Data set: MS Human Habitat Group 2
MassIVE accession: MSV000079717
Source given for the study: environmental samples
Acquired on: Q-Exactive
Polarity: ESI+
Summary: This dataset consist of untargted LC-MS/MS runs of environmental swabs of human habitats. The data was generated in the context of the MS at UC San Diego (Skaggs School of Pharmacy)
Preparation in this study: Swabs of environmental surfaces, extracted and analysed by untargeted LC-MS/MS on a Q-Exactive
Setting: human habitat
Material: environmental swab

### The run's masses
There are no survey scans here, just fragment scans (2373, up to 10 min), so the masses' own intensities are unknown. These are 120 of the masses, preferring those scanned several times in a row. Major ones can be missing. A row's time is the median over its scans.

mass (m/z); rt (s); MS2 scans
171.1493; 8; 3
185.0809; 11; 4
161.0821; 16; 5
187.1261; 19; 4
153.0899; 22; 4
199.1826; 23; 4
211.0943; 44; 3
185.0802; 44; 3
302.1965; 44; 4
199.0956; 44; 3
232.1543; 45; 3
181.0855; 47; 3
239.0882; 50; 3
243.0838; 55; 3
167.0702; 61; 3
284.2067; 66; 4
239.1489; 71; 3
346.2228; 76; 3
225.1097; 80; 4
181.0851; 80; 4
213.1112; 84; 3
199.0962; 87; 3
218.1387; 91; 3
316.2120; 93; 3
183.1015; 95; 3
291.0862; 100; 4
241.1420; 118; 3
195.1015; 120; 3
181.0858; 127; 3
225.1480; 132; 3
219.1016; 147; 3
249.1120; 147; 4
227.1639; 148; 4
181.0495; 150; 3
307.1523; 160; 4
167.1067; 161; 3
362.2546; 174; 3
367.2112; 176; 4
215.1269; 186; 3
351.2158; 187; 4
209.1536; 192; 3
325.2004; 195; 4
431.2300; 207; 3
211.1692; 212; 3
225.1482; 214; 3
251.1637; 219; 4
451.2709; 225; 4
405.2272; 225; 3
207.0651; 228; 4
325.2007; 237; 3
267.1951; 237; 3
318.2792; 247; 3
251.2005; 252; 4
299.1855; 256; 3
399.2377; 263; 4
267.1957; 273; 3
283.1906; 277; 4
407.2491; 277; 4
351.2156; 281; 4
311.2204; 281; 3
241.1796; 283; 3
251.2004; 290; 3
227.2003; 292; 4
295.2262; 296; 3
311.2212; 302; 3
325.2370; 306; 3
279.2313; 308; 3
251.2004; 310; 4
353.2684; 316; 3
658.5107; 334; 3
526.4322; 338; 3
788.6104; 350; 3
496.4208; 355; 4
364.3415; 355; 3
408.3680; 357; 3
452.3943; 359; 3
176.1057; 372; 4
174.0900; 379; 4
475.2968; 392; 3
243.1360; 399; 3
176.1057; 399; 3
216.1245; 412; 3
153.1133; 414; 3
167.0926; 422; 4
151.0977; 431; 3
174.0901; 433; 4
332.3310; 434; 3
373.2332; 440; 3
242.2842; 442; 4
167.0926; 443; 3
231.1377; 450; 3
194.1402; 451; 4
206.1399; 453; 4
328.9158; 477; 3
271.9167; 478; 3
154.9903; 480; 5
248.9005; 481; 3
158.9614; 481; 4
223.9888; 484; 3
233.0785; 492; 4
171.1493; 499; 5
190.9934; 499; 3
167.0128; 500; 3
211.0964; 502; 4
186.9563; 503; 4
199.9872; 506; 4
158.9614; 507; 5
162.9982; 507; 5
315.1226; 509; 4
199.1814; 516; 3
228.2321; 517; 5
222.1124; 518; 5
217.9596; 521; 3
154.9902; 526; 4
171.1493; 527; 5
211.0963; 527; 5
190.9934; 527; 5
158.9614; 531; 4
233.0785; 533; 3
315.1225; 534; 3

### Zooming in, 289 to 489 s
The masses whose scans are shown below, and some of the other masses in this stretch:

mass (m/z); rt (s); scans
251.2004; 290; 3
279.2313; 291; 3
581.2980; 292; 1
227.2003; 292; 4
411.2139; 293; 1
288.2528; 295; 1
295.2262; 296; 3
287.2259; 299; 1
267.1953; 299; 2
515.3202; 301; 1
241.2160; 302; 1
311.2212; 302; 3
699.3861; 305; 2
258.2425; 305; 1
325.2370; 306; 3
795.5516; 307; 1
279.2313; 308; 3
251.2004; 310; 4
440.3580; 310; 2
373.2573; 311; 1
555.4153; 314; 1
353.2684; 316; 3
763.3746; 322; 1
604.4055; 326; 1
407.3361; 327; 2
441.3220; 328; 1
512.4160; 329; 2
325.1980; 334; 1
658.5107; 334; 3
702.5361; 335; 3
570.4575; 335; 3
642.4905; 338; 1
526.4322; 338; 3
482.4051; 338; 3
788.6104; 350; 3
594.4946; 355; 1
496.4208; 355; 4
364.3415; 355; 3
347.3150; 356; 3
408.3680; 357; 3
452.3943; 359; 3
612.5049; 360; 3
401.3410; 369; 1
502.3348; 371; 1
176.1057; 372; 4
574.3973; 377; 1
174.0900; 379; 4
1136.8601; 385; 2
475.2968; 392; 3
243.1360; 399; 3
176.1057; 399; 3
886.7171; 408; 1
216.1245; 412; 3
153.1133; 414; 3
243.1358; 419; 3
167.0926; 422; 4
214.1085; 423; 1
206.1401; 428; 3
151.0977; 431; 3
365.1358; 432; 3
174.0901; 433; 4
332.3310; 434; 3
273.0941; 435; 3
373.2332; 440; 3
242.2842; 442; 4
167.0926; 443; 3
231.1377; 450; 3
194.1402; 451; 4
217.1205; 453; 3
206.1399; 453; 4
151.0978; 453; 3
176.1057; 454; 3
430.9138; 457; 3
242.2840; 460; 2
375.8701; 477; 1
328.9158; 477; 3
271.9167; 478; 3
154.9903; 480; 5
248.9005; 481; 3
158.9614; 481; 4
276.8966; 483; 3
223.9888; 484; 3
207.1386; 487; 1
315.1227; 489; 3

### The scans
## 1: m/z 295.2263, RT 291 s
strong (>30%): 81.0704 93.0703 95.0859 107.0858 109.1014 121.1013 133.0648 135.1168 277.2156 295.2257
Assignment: Composition C18H31O3+; not identified further. Confidence 1.00.
Peak formulas, by exact mass:
  m/z 295.2257 precursor
  m/z 277.2156 C18H29O2+
  m/z 135.1168 C10H15+
  m/z 133.0648 C9H9O+
  m/z 121.1013 C9H13+
  m/z 109.1014 C8H13+
  m/z 107.0858 C8H11+
  m/z 95.0859 C7H11+
  m/z 93.0703 C7H9+
  m/z 81.0704 C6H9+

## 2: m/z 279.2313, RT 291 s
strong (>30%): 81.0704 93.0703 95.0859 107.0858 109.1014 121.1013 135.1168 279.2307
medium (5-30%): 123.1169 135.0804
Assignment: Composition C18H31O2+; not identified further. Confidence 1.00.
Peak formulas, by exact mass:
  m/z 279.2307 precursor
  m/z 135.1168 C10H15+
  m/z 135.0804 C9H11O+
  m/z 123.1169 C9H15+
  m/z 121.1013 C9H13+
  m/z 109.1014 C8H13+
  m/z 107.0858 C8H11+
  m/z 95.0859 C7H11+
  m/z 93.0703 C7H9+
  m/z 81.0704 C6H9+

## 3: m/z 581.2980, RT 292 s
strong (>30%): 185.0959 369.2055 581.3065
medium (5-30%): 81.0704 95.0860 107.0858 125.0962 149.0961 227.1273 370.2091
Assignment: Low-mass fragments fit 107.0858 C8H11+, 95.0860 C7H11+, 81.0704 C6H9+.

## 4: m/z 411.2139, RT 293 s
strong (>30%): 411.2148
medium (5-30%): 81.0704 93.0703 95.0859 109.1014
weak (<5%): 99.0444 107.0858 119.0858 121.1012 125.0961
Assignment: Ion formula probably C23H32NaO5+. Confidence 0.57.
Peak formulas, by exact mass:
  m/z 411.2148 precursor
  m/z 121.1012 C9H13+
  m/z 119.0858 C9H11+
  m/z 109.1014 C8H13+
  m/z 107.0858 C8H11+
  m/z 99.0444 C5H7O2+
  m/z 95.0859 C7H11+
  m/z 93.0703 C7H9+
  m/z 81.0704 C6H9+

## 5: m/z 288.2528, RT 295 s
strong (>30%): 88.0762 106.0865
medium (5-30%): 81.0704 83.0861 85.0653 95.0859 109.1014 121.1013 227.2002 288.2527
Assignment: [M+H]+ of C16H33NO3; a weak lead is Lauryl diethanolamide, CCCCCCCCCCCC(=O)N(CCO)CCO or something close to it. Confidence 0.63.
Peak formulas, by exact mass:
  m/z 288.2527 precursor
  m/z 227.2002 C14H27O2+
  m/z 121.1013 C9H13+
  m/z 109.1014 C8H13+
  m/z 106.0865 C4H12NO2+
  m/z 95.0859 C7H11+
  m/z 88.0762 C4H10NO+
  m/z 85.0653 C5H9O+
  m/z 83.0861 C6H11+
  m/z 81.0704 C6H9+

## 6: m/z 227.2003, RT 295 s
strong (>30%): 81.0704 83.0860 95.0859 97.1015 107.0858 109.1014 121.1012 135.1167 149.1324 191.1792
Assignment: Composition C14H27O2+; not identified further. Confidence 1.00.
Peak formulas, by exact mass:
  m/z 191.1792 C14H23+
  m/z 149.1324 C11H17+
  m/z 121.1012 C9H13+
  m/z 109.1014 C8H13+
  m/z 107.0858 C8H11+
  m/z 97.1015 C7H13+
  m/z 95.0859 C7H11+
  m/z 83.0860 C6H11+
  m/z 81.0704 C6H9+

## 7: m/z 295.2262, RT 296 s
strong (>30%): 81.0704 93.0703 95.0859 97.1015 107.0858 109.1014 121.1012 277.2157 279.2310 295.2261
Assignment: Composition C18H31O3+; not identified further. Confidence 1.00.
Peak formulas, by exact mass:
  m/z 295.2261 precursor
  m/z 277.2157 C18H29O2+
  m/z 121.1012 C9H13+
  m/z 109.1014 C8H13+
  m/z 107.0858 C8H11+
  m/z 97.1015 C7H13+
  m/z 95.0859 C7H11+
  m/z 93.0703 C7H9+
  m/z 81.0704 C6H9+

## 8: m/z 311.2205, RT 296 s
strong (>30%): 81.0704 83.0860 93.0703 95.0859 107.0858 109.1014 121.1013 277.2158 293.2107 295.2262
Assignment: Ion formula probably C18H31O4+. Confidence 0.85.
Peak formulas, by exact mass:
  m/z 293.2107 C18H29O3+
  m/z 121.1013 C9H13+
  m/z 109.1014 C8H13+
  m/z 107.0858 C8H11+
  m/z 95.0859 C7H11+
  m/z 93.0703 C7H9+
  m/z 83.0860 C6H11+
  m/z 81.0704 C6H9+

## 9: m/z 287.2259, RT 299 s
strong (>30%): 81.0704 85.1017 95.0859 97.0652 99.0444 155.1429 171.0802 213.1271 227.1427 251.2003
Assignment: Low-mass fragments fit 95.0859 C7H11+, 85.1017 C6H13+, 81.0704 C6H9+.

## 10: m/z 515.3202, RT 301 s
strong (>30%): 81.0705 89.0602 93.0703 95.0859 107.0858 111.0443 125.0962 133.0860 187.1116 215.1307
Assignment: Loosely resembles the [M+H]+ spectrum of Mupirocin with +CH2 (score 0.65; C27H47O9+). Low-mass fragments fit 111.0443 C6H7O2+, 107.0858 C8H11+, 95.0859 C7H11+, 93.0703 C7H9+, 89.0602 C4H9O2+, 81.0705 C6H9+. Often a marker: 89.0602 (polyethylene glycol unit); isomers are possible.

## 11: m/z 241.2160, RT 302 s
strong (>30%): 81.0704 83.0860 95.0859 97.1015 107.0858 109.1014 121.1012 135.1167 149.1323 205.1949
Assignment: Ion C15H29O2+, likely [M+H]+ of C15H28O2; structure open. Confidence 0.84.
Peak formulas, by exact mass:
  m/z 205.1949 C15H25+
  m/z 121.1012 C9H13+
  m/z 109.1014 C8H13+
  m/z 107.0858 C8H11+
  m/z 97.1015 C7H13+
  m/z 95.0859 C7H11+
  m/z 83.0860 C6H11+
  m/z 81.0704 C6H9+

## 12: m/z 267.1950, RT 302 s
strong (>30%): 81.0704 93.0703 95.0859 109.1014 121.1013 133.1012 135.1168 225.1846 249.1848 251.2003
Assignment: Precursor loses H2O to 249.1848, C2H2O to 225.1846. Low-mass fragments fit 135.1168 C10H15+, 133.1012 C10H13+, 121.1013 C9H13+, 109.1014 C8H13+, 95.0859 C7H11+, 93.0703 C7H9+, 81.0704 C6H9+.

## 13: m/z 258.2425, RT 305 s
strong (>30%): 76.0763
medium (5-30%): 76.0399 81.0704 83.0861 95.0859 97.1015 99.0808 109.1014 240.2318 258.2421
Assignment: C15H31NO2, [M+H]+: Lauric isopropanolamide or an isomer (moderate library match). CCCCCCCCCCCC(=O)NCC(C)O Chain isomers are possible.
Peak formulas, by exact mass:
  m/z 258.2421 precursor
  m/z 240.2318 C15H30NO+
  m/z 109.1014 C8H13+
  m/z 97.1015 C7H13+
  m/z 95.0859 C7H11+
  m/z 83.0861 C6H11+
  m/z 81.0704 C6H9+
  m/z 76.0763 C3H10NO+

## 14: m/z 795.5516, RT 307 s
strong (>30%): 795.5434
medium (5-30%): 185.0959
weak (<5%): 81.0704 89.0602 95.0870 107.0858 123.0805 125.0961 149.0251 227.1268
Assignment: Low-mass fragments fit 107.0858 C8H11+, 89.0602 C4H9O2+, 81.0704 C6H9+. Often a marker: 89.0602 (polyethylene glycol unit); isomers are possible.

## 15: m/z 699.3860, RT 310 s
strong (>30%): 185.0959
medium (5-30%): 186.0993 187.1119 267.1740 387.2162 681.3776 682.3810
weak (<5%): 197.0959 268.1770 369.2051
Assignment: Ranked ion formulas (unconfirmed): C38H55N2O10+, score 0.26. Precursor loses H2O to 681.3776.

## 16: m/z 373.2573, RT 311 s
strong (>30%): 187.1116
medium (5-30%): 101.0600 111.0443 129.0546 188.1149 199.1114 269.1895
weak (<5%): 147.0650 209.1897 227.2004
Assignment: Ion C20H37O6+, likely [M+H]+ of C20H36O6; structure open. This scan alone may not settle the call. Confidence 0.88.
Peak formulas, by exact mass:
  m/z 269.1895 C19H25O+
  m/z 209.1897 C14H25O+
  m/z 199.1114 C14H15O+
  m/z 187.1116 C13H15O+
  m/z 147.0650 C6H11O4+
  m/z 129.0546 C6H9O3+
  m/z 111.0443 C6H7O2+
  m/z 101.0600 C5H9O2+

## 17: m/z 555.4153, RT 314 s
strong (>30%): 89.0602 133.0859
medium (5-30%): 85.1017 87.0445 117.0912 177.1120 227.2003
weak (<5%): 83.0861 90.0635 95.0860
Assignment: Low-mass fragments fit 117.0912 C6H13O2+, 89.0602 C4H9O2+, 87.0445 C4H7O2+, 85.1017 C6H13+. Often a marker: 89.0602 (polyethylene glycol unit); isomers are possible.

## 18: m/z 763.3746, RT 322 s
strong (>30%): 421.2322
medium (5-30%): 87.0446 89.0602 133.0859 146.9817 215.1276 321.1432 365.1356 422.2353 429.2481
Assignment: Low-mass fragments fit 89.0602 C4H9O2+, 87.0446 C4H7O2+. Often a marker: 89.0602 (polyethylene glycol unit); isomers are possible.

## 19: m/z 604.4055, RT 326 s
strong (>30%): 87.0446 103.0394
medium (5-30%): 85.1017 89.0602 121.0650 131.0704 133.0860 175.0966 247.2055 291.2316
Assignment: [M+NH4]+ of C31H54O10; a weak lead is CCCCCCCCCc1ccc(OCCOCCOCCOCCOCCOCCOCCOCC(=O)O)cc1 or something close to it. Confidence 0.52.
Candidates for C31H54O10 [M+NH4]+, with the chance of each:
  CCCCCCCCCc1ccc(OCCOCCOCCOCCOCCOCCOCCOCC(=O)O)cc1 (0.39)
  CCC(C)CCC(CC)c1ccc(OCCOCCOCCOCCOCCOCCOCCOCC(=O)O)cc1 (0.05)
  CCCCCCC(C)(C)c1ccc(OCCOCCOCCOCCOCCOCCOCCOCC(=O)O)cc1 (in silico) (0.03)
  none of these (0.53)
Peak formulas, by exact mass:
  m/z 291.2316 C19H31O2+
  m/z 247.2055 C17H27O+
  m/z 175.0966 C8H15O4+
  m/z 133.0860 C6H13O3+
  m/z 131.0704 C6H11O3+
  m/z 121.0650 C8H9O+
  m/z 103.0394 C4H7O3+
  m/z 89.0602 C4H9O2+
  m/z 87.0446 C4H7O2+
  m/z 85.1017 C6H13+

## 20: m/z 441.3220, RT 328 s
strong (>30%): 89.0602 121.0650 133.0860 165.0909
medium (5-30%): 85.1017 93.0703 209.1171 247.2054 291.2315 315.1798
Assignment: Ion C25H45O6+, likely [M+H]+ of C25H44O6; structure open. Confidence 0.99.
Candidates for C25H44O6 [M+H]+, with the chance of each:
  CCCCCCC(C)(C)c1ccc(OCCOCCOCCOCCOCCO)cc1 (0.23)
  CCCCCCCCCc1ccc(OCCOCCOCCOCCOCCO)cc1 (0.22)
  none of these (0.55)
Peak formulas, by exact mass:
  m/z 315.1798 C16H27O6+
  m/z 291.2315 C19H31O2+
  m/z 247.2054 C17H27O+
  m/z 209.1171 C12H17O3+
  m/z 165.0909 C10H13O2+
  m/z 121.0650 C8H9O+
  m/z 93.0703 C7H9+
  m/z 85.1017 C6H13+

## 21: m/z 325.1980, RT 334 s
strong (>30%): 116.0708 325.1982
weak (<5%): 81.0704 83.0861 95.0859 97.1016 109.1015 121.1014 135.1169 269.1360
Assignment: Ion formula probably C16H30NaO5+. This ion alone may not settle the call.

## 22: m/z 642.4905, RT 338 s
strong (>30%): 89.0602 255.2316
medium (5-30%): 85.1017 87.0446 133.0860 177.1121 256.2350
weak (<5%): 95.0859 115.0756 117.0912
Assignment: Ranked ion formulas (unconfirmed): C36H68NO8+, score 0.22. Low-mass fragments fit 89.0602 C4H9O2+, 87.0446 C4H7O2+, 85.1017 C6H13+. Often a marker: 89.0602 (polyethylene glycol unit); isomers are possible.

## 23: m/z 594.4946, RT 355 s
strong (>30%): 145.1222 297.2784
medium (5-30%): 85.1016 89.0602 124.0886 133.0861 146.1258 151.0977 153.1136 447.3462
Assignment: Ion formula probably C32H68NO8+. This ion alone may not settle the call. Confidence 0.86.
Peak formulas, by exact mass:
  m/z 297.2784 C19H37O2+
  m/z 145.1222 C8H17O2+
  m/z 85.1016 C6H13+

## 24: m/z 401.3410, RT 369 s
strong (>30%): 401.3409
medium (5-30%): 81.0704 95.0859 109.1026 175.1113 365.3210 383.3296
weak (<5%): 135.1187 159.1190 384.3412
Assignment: Ranked ion formulas (unconfirmed): C27H45O2+, score 0.94. Assuming C27H45O2+: peaks explained: 383.3296 C27H43O+, 365.3210 C27H41+, 175.1113 C12H15O+, 95.0859 C7H11+, 81.0704 C6H9+. Precursor loses 2 H2O to 365.3210.

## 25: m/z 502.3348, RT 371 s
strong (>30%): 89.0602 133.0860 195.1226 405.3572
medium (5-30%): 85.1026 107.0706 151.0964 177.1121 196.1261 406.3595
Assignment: Ion formula probably C22H44N7O6+. The call may need more than this one scan. Confidence 0.63.
Peak formulas, by exact mass:
  m/z 195.1226 C8H19O5+
  m/z 151.0964 C6H15O4+
  m/z 107.0706 C4H11O3+

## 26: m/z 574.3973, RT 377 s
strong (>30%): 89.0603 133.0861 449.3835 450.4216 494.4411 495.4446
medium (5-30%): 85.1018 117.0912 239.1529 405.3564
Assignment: Precursor loses SO3 to 494.4411. Low-mass fragments fit 133.0861 C6H13O3+, 117.0912 C6H13O2+, 89.0603 C4H9O2+, 85.1018 C6H13+. Often a marker: 133.0861 (polyethylene glycol unit), 89.0603 (polyethylene glycol unit); isomers are possible.

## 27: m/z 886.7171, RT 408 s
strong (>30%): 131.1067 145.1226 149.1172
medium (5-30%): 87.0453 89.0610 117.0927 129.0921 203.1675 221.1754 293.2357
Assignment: Ion C47H100NO13+, likely [M+NH4]+ of C47H96O13; structure open. This scan alone may not settle the call. Confidence 0.75.
Peak formulas, by exact mass:
  m/z 221.1754 C11H25O4+
  m/z 203.1675 C14H21N+•
  m/z 149.1172 C7H17O3+
  m/z 145.1226 C8H17O2+
  m/z 131.1067 C7H15O2+
  m/z 129.0921 C7H13O2+

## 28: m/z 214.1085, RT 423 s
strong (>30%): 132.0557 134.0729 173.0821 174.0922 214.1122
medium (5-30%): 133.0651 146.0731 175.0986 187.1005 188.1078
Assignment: Composition C11H12N5+; not identified further. This scan alone may not settle the call.

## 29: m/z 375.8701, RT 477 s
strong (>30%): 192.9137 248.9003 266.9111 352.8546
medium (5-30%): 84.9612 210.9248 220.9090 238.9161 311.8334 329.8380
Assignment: Likely inorganic or metal-containing ion. Confidence 0.80.

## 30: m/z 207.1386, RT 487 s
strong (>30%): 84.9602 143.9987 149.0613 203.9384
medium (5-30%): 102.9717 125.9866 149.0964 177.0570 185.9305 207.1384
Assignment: Ion formula probably C13H19O2+. The call may need more than this one scan. Much of the strong signal is not assigned to this ion.

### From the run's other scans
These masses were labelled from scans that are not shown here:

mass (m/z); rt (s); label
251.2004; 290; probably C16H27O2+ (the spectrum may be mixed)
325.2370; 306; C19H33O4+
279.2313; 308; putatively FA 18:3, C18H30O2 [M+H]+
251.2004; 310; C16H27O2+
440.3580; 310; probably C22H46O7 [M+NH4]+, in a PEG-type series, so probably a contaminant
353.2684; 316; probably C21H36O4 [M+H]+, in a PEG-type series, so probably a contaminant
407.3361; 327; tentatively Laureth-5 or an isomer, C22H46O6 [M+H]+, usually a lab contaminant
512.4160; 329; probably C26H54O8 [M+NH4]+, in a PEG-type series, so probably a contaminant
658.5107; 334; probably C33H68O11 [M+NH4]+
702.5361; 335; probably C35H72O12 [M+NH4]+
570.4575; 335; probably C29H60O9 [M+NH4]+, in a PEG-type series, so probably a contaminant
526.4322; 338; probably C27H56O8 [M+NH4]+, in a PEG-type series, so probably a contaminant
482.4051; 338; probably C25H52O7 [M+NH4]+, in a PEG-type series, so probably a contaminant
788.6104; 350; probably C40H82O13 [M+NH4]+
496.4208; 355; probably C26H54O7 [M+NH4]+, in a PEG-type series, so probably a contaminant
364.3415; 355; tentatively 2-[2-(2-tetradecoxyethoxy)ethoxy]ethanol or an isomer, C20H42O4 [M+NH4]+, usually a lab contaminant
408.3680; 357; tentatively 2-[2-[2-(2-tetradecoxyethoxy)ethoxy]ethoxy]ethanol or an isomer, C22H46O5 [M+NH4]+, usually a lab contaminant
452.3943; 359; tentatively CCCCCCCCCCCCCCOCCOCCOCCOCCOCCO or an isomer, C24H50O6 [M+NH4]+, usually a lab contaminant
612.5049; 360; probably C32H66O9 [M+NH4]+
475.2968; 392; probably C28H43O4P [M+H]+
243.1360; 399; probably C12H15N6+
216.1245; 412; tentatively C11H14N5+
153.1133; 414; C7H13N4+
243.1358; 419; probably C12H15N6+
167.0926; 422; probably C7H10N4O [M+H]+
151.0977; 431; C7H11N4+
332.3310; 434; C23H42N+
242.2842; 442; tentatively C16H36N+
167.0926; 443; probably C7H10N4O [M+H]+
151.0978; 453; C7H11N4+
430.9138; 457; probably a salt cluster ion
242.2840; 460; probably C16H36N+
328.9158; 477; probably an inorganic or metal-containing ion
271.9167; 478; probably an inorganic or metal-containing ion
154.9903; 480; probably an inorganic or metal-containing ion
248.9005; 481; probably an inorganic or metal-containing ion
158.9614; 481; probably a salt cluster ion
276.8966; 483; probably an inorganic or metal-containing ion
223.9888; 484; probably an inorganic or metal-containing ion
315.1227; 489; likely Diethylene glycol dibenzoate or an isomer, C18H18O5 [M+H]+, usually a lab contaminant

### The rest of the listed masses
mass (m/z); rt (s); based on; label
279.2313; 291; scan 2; C18H31O2+
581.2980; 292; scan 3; no label
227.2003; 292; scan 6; C14H27O2+
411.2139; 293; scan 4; tentatively C23H32NaO5+
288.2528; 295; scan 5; tentatively Lauryl diethanolamide or an isomer, C16H33NO3 [M+H]+, usually a lab contaminant
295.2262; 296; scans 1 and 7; C18H31O3+
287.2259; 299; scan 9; no label
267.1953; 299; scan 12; no label
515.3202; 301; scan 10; no label
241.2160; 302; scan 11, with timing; probably [M+H-NH3]+ of the molecule that gives 258.2425 (tentatively Lauric isopropanolamide or an isomer)
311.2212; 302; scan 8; tentatively C18H31O4+
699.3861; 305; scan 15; no label
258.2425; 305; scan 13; tentatively Lauric isopropanolamide or an isomer, C15H31NO2 [M+H]+
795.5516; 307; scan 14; no label
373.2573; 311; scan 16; probably C20H36O6 [M+H]+
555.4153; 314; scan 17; no label
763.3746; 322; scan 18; no label
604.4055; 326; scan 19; tentatively CCCCCCCCCc1ccc(OCCOCCOCCOCCOCCOCCOCCOCC(=O)O)cc1 or an isomer, C31H54O10 [M+NH4]+, usually a lab contaminant
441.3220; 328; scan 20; probably C25H44O6 [M+H]+, in a PEG-type series, so probably a contaminant
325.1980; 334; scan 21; tentatively C16H30NaO5+
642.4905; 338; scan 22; no label
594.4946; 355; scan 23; tentatively C32H68NO8+
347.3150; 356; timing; probably [M+H]+ of the molecule that gives 364.3415 (tentatively 2-[2-(2-tetradecoxyethoxy)ethoxy]ethanol or an isomer), usually a lab contaminant
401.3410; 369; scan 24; no label
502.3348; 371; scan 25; tentatively C22H44N7O6+
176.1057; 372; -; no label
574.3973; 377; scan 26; no label
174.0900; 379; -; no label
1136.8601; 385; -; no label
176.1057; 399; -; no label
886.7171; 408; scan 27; probably C47H96O13 [M+NH4]+
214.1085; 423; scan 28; probably C11H12N5+
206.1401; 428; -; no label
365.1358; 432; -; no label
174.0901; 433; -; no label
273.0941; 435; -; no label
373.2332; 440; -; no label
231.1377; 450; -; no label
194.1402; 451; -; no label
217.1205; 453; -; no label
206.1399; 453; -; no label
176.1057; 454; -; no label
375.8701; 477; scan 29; probably an inorganic or metal-containing ion
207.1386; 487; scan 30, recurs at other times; tentatively C13H19O2+ (the spectrum may be mixed) (perhaps background, or a peak's tail)

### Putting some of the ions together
- At 305 s, 2 masses probably come from one molecule, tentatively Lauric isopropanolamide or an isomer (C15H31NO2): 258.2425 [M+H]+ and 241.2160 [M+H-NH3]+.
- At 355 s, 2 masses probably come from one molecule, tentatively 2-[2-(2-tetradecoxyethoxy)ethoxy]ethanol or an isomer (C20H42O4), usually a lab contaminant: 364.3415 [M+NH4]+ and 347.3150 [M+H]+.